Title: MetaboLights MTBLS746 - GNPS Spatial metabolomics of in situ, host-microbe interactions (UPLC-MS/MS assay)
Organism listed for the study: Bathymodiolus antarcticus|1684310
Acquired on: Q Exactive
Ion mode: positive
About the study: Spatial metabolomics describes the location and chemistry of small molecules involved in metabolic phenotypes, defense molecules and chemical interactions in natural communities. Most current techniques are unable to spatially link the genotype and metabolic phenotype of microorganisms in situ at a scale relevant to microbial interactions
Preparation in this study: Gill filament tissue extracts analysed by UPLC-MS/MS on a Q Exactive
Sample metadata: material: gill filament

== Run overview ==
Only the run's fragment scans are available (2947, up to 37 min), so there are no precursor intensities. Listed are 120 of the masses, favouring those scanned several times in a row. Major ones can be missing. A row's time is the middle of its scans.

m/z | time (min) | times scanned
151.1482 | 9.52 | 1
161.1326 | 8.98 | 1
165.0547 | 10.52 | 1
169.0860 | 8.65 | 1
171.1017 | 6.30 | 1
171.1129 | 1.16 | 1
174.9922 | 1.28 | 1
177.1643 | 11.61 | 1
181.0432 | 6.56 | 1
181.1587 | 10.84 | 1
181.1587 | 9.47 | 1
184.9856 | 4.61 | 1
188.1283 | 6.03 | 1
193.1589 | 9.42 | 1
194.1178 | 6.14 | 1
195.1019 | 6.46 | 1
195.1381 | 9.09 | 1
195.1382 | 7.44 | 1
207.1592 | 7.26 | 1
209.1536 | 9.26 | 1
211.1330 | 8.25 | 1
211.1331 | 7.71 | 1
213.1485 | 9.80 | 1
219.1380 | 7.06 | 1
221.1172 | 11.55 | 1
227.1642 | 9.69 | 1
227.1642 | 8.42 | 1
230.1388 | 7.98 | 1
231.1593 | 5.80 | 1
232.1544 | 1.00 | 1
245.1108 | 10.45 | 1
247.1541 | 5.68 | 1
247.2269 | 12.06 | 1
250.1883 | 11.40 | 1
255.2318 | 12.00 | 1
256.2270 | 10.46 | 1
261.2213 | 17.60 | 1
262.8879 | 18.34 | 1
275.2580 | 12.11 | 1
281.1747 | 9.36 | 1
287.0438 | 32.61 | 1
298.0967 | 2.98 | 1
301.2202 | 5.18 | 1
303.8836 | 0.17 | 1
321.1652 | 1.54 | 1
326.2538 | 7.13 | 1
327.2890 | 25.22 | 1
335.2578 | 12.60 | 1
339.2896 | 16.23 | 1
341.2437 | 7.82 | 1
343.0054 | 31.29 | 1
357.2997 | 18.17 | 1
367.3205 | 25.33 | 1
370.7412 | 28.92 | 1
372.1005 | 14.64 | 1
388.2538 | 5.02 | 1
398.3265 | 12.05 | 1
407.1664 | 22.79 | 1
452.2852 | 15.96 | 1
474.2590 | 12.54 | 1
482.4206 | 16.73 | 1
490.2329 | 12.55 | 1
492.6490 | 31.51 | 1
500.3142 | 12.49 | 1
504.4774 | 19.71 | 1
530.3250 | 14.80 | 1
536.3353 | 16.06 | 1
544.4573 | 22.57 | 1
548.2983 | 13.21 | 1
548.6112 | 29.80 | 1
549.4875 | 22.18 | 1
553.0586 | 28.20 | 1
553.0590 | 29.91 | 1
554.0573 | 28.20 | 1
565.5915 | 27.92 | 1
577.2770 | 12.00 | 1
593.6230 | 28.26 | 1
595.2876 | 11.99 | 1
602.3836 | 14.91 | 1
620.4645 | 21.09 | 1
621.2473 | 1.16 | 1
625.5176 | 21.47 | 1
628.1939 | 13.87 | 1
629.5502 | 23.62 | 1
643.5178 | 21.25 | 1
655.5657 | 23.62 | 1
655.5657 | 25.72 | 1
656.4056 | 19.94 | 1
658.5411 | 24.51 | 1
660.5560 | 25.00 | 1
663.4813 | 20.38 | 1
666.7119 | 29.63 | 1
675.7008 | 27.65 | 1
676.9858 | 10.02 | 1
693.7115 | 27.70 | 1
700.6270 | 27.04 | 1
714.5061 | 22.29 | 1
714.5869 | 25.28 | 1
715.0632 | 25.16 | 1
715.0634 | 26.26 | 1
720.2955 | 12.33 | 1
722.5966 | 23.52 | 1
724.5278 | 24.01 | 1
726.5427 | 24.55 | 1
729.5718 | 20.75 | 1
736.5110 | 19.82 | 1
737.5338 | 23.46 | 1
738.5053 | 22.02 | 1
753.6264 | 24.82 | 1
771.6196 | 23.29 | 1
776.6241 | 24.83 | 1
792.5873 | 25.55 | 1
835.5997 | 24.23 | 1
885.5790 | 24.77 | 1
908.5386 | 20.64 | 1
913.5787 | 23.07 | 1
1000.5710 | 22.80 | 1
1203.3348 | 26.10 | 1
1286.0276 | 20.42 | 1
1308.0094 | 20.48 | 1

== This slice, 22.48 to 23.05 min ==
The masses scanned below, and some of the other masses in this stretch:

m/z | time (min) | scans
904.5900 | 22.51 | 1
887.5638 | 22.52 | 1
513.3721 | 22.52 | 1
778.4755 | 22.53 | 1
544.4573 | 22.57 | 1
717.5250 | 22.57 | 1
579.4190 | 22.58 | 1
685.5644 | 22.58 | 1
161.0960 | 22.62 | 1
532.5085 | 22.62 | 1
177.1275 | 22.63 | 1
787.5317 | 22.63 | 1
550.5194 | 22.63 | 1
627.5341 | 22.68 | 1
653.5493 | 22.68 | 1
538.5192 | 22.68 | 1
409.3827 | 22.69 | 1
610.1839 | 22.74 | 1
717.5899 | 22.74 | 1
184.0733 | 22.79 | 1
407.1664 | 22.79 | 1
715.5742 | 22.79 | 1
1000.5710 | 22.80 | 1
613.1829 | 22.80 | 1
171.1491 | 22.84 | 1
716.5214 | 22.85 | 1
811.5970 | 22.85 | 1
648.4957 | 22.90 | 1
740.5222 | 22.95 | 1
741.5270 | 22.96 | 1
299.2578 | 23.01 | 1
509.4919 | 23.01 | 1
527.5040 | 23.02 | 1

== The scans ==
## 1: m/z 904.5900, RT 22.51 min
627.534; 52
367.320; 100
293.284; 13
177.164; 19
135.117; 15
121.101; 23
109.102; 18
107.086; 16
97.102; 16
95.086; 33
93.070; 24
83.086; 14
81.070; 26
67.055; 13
[M+NH4]+ of PI 38:4, C47H83O13P (rule-based lipid annotation). Only the total of carbons and double bonds is known.
Annotated peaks:
67.055: C5H7+
81.070: C6H9+
83.086: C6H11+
93.070: C7H9+
95.086: C7H11+
97.102: C7H13+
107.086: C8H11+
109.102: C8H13+
121.101: C9H13+
135.117: C10H15+
177.164: C13H21+
367.320: C23H43O3+

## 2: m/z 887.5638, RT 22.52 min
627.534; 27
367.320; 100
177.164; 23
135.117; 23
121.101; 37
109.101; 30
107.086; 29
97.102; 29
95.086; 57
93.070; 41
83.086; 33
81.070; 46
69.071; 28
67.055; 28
Comes out with scan 1, and together they fit one molecule, C47H83O13P, as [M+NH4]+ there and [M+H]+ here. So this ion is probably C47H84O13P+.
Annotated peaks:
67.055: C5H7+
69.071: C5H9+
81.070: C6H9+
83.086: C6H11+
93.070: C7H9+
95.086: C7H11+
97.102: C7H13+
107.086: C8H11+
109.101: C8H13+
121.101: C9H13+
135.117: C10H15+
177.164: C13H21+

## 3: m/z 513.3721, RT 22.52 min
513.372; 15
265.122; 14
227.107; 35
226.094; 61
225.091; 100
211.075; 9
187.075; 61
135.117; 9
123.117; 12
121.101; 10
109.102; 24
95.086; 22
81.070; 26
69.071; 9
[M+H]+ of C36H48O2; a weak lead is CC(C)=CCCC(C)=CCCC(C)=CCCC(C)=CCCC(C)=CCC1=C(C)C(=O)c2ccccc2C1=O or something close to it. (p = 0.52).
Annotated peaks:
69.071: C5H9+
81.070: C6H9+
95.086: C7H11+
109.102: C8H13+
121.101: C9H13+
123.117: C9H15+
135.117: C10H15+
187.075: C12H11O2+
211.075: C14H11O2+
225.091: C15H13O2+
227.107: C15H15O2+
513.372: C36H49O2+ (precursor)
Possible structures for C36H48O2 [M+H]+ (probability):
CC(C)=CCCC(C)=CCCC(C)=CCCC(C)=CCCC(C)=CCC1=C(C)C(=O)c2ccccc2C1=O: 0.29
none of these: 0.71

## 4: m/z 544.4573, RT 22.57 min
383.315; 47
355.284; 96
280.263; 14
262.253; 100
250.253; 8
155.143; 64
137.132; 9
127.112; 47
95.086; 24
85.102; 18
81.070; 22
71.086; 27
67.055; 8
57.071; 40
Ion formula C31H62NO6+; adduct and structure open.

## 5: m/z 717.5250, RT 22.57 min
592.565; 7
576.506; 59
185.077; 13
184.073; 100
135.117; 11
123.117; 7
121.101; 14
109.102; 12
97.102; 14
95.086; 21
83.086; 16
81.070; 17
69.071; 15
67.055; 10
Mass differences fit C2H8NO4P to 576.506. Low-mass fragments fit 135.117 C10H15+, 123.117 C9H15+, 121.101 C9H13+, 109.102 C8H13+, 97.102 C7H13+, 95.086 C7H11+, 83.086 C6H11+, 81.070 C6H9+, 69.071 C5H9+, 67.055 C5H7+. Formula: undetermined. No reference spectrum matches.

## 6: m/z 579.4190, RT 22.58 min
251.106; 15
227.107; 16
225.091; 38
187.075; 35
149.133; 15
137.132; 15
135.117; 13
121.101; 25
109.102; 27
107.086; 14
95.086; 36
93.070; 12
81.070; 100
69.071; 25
Best ion formula, uncertain: C41H55O2+. (p = 0.74).
Annotated peaks:
69.071: C5H9+
81.070: C6H9+
93.070: C7H9+
95.086: C7H11+
107.086: C8H11+
109.102: C8H13+
121.101: C9H13+
135.117: C10H15+
137.132: C10H17+
149.133: C11H17+
187.075: C12H11O2+
225.091: C15H13O2+
227.107: C15H15O2+

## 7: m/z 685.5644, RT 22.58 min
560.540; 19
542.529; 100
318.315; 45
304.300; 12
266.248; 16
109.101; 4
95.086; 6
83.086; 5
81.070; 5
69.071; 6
Low-mass fragments fit 95.086 C7H11+, 83.086 C6H11+, 81.070 C6H9+, 69.071 C5H9+. Formula: undetermined. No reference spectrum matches.

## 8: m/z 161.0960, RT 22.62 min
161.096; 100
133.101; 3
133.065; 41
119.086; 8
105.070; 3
Ion formula C11H13O+; adduct and structure open. (p = 1.00).
Annotated peaks:
105.070: C8H9+ (C3H4O lost)
119.086: C9H11+ (C2H2O lost)
133.065: C9H9O+ (C2H4 lost)
133.101: C10H13+ (CO lost)
161.096: C11H13O+ (precursor)

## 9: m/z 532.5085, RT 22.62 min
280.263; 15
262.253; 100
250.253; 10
Ion formula C35H66NO2+; adduct and structure open.

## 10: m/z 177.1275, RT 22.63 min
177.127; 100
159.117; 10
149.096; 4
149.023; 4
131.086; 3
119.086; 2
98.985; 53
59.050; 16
Ion formula C12H17O+; adduct and structure open.

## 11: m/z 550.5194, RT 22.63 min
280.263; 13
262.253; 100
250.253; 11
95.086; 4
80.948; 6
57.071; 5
Ion formula C35H68NO3+; adduct and structure open.

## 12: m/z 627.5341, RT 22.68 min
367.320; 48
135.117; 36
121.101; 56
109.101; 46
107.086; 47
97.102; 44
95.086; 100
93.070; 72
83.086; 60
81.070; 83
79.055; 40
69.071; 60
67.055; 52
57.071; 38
Likely formula C41H72O5 ([M+H-H2O]+, ion C41H71O4+). (p = 0.86). Likely class: Glycerolipids.
Annotated peaks:
57.071: C4H9+
67.055: C5H7+
69.071: C5H9+
79.055: C6H7+
81.070: C6H9+
83.086: C6H11+
93.070: C7H9+
95.086: C7H11+
97.102: C7H13+
107.086: C8H11+
109.101: C8H13+
121.101: C9H13+
135.117: C10H15+

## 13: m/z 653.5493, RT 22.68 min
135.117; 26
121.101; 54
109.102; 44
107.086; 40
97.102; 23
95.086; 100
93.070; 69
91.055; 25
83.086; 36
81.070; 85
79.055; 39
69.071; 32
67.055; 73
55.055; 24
Likely formula C43H74O5 ([M+H-H2O]+, ion C43H73O4+). (p = 0.86). Likely class: Glycerolipids.
Annotated peaks:
55.055: C4H7+
67.055: C5H7+
69.071: C5H9+
79.055: C6H7+
81.070: C6H9+
83.086: C6H11+
91.055: C7H7+
93.070: C7H9+
95.086: C7H11+
97.102: C7H13+
107.086: C8H11+
109.102: C8H13+
121.101: C9H13+
135.117: C10H15+

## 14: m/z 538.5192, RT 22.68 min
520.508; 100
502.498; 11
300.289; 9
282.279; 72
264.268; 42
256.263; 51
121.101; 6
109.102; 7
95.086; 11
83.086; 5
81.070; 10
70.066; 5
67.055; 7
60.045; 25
Lipid: Cer 18:1;O2/16:0 (C34H67NO3, [M+H]+). Double-bond positions are not determined.
Annotated peaks:
60.045: C2H6NO+
67.055: C5H7+
70.066: C4H8N+
81.070: C6H9+
83.086: C6H11+
95.086: C7H11+
109.102: C8H13+
121.101: C9H13+
256.263: C16H34NO+
264.268: C18H34N+
282.279: C18H36NO+
502.498: C34H64NO+ (2 H2O lost)
520.508: C34H66NO2+ (H2O lost)

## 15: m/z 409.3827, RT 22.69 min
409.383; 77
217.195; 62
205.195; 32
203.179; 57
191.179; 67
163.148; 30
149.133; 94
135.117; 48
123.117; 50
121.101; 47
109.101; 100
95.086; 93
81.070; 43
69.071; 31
Ion formula C30H49+; adduct and structure open. (p = 1.00).
Annotated peaks:
69.071: C5H9+
81.070: C6H9+
95.086: C7H11+
109.101: C8H13+
121.101: C9H13+
123.117: C9H15+
135.117: C10H15+
149.133: C11H17+
163.148: C12H19+
191.179: C14H23+
203.179: C15H23+
205.195: C15H25+
217.195: C16H25+
409.383: C30H49+ (precursor)

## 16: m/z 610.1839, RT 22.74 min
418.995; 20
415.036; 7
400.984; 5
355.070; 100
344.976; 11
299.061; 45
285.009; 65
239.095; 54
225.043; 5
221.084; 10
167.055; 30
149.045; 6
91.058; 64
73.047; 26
Likely siloxane background ion. (p = 0.95)

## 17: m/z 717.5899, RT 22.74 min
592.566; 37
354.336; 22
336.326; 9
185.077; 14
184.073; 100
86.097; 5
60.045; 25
Level 3: SM 35:1;O2 | C40H81N2O6P | [M+H]+. Only the total of carbons and double bonds is known.
Annotated peaks:
60.045: C2H6NO+
86.097: C5H12N+
184.073: C5H15NO4P+

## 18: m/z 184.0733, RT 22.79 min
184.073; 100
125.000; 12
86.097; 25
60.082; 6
Ion formula C5H15NO4P+; adduct and structure open. Possibly formed in the source. (p = 1.00).
Annotated peaks:
60.082: C3H10N+
86.097: C5H12N+ (H3PO4 lost)
125.000: C2H6O4P+ (C3H9N lost)
184.073: C5H15NO4P+ (precursor)

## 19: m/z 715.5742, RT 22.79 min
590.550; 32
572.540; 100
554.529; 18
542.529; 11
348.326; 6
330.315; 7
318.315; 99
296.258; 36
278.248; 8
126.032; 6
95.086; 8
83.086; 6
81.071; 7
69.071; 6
Best ion formula, uncertain: C40H80N2O6P+. (p = 0.82).
Annotated peaks:
69.071: C5H9+
81.071: C6H9+
83.086: C6H11+
95.086: C7H11+
126.032: C2H9NO3P+
278.248: C18H32NO+
296.258: C18H34NO2+
318.315: C22H40N+
590.550: C38H72NO3+

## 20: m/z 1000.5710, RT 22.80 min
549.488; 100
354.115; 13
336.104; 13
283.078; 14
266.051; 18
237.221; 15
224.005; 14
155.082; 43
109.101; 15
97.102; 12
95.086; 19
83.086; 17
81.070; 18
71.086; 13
Low-mass fragments fit 109.101 C8H13+, 97.102 C7H13+, 95.086 C7H11+, 83.086 C6H11+, 81.070 C6H9+, 71.086 C5H11+. Formula: undetermined. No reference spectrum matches.

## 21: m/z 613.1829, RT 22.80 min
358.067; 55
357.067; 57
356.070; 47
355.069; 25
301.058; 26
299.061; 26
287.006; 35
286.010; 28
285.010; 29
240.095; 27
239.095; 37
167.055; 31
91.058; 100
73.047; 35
Formula: undetermined. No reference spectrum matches.

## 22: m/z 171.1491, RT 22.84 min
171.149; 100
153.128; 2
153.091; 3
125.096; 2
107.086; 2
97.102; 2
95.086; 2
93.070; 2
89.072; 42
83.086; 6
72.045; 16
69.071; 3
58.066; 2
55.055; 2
[M+H]+ of C9H18N2O; a weak lead is 3-Cyclohexyl-1,1-dimethylurea, CN(C)C(=O)NC1CCCCC1 or something close to it. (p = 0.55).
Annotated peaks:
55.055: C4H7+
58.066: C3H8N+
69.071: C5H9+
72.045: C3H6NO+ (C6H13N lost)
83.086: C6H11+ (C3H8N2O lost)
89.072: C3H9N2O+ (C6H10 lost)
93.070: C7H9+
95.086: C7H11+ (C2H8N2O lost)
97.102: C7H13+ (C2H6N2O lost)
107.086: C8H11+
125.096: C8H13O+ (CH6N2 lost)
171.149: C9H19N2O+ (precursor)
Possible structures for C9H18N2O [M+H]+ (probability):
3-Cyclohexyl-1,1-dimethylurea, CN(C)C(=O)NC1CCCCC1: 0.32
none of these: 0.68

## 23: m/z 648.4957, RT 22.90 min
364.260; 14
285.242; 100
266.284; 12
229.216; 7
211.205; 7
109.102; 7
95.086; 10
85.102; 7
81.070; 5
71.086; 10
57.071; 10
Ion formula C35H71NO7P+; adduct and structure open.

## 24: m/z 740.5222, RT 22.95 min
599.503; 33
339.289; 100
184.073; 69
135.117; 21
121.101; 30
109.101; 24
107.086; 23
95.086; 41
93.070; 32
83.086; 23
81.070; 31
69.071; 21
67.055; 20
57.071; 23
Ion formula C41H75NO8P+; adduct and structure open. (p = 1.00).
Annotated peaks:
57.071: C4H9+
67.055: C5H7+
69.071: C5H9+
81.070: C6H9+
83.086: C6H11+
93.070: C7H9+
95.086: C7H11+
107.086: C8H11+
109.101: C8H13+
121.101: C9H13+
135.117: C10H15+
184.073: C5H15NO4P+
599.503: C39H67O4+

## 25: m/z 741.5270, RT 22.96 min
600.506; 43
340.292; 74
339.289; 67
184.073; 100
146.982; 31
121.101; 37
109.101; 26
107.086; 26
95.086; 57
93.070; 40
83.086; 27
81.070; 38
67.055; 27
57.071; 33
Best ion formula, uncertain: C41H75NO8P+. The selected precursor is its M+1 isotope peak. (p = 0.64)

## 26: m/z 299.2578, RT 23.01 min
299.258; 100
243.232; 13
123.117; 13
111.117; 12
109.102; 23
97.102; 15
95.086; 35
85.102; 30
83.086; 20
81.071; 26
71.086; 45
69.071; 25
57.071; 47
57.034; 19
Probably MG 15:0, C18H36O4, as [M+H-H2O]+. (p = 0.81).
Annotated peaks:
57.034: C3H5O+
57.071: C4H9+
69.071: C5H9+
71.086: C5H11+
81.071: C6H9+
83.086: C6H11+
85.102: C6H13+
95.086: C7H11+
97.102: C7H13+
109.102: C8H13+
111.117: C8H15+
123.117: C9H15+
243.232: C15H31O2+ (C3H4O lost)
299.258: C18H35O3+ (precursor)

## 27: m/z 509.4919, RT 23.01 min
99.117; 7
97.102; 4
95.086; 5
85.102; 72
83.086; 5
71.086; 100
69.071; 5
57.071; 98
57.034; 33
Best ion formula, uncertain: C33H65O3+. (p = 0.80).
Annotated peaks:
57.034: C3H5O+
57.071: C4H9+
69.071: C5H9+
71.086: C5H11+
83.086: C6H11+
85.102: C6H13+
95.086: C7H11+
97.102: C7H13+
99.117: C7H15+

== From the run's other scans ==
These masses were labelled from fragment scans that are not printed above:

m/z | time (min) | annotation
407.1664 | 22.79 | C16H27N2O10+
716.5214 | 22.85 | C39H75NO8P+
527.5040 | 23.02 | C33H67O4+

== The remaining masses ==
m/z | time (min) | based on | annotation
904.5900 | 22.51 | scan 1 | PI 38:4, C47H83O13P [M+NH4]+
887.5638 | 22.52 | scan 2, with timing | probably [M+H]+ of the molecule that gives 904.5900 (PI 38:4)
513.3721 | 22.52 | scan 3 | tentatively CC(C)=CCCC(C)=CCCC(C)=CCCC(C)=CCCC(C)=CCC1=C(C)C(=O)c2ccccc2C1=O or an isomer, C36H48O2 [M+H]+
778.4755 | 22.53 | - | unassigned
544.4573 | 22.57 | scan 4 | probably C31H62NO6+
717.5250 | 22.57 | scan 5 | unassigned
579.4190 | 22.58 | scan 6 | tentatively C41H55O2+
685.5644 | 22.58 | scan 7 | unassigned
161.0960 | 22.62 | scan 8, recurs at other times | C11H13O+ (perhaps background, or a peak's tail)
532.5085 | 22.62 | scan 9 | probably C35H66NO2+
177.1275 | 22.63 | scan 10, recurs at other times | probably C12H17O+ (perhaps background, or a peak's tail)
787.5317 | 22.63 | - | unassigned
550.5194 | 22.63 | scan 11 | probably C35H68NO3+
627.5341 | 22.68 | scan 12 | probably C41H72O5 [M+H-H2O]+
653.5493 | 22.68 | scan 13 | probably C43H74O5 [M+H-H2O]+
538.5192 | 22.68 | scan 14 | Cer 18:1;O2/16:0, C34H67NO3 [M+H]+
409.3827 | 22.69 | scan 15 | C30H49+
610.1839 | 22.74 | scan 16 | probably a siloxane background ion
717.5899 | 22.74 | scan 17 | SM 35:1;O2, C40H81N2O6P [M+H]+
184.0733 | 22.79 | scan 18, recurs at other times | C5H15NO4P+ (perhaps background, or a peak's tail)
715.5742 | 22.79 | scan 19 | tentatively C40H80N2O6P+
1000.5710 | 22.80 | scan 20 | unassigned
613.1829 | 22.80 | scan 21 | unassigned
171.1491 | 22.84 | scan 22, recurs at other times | tentatively 3-Cyclohexyl-1,1-dimethylurea or an isomer, C9H18N2O [M+H]+ (perhaps background, or a peak's tail)
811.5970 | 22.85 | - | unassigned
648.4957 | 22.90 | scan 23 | probably C35H71NO7P+
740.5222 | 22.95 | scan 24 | C41H75NO8P+
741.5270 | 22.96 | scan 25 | perhaps an isotope peak of C41H75NO8P+
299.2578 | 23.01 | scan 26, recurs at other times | likely MG 15:0, C18H36O4 [M+H-H2O]+ (perhaps background, or a peak's tail)
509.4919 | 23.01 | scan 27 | tentatively C33H65O3+

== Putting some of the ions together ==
- At 22.51 min, 2 masses probably come from one molecule, PI 38:4 (C47H83O13P): 904.5900 [M+NH4]+ and 887.5638 [M+H]+.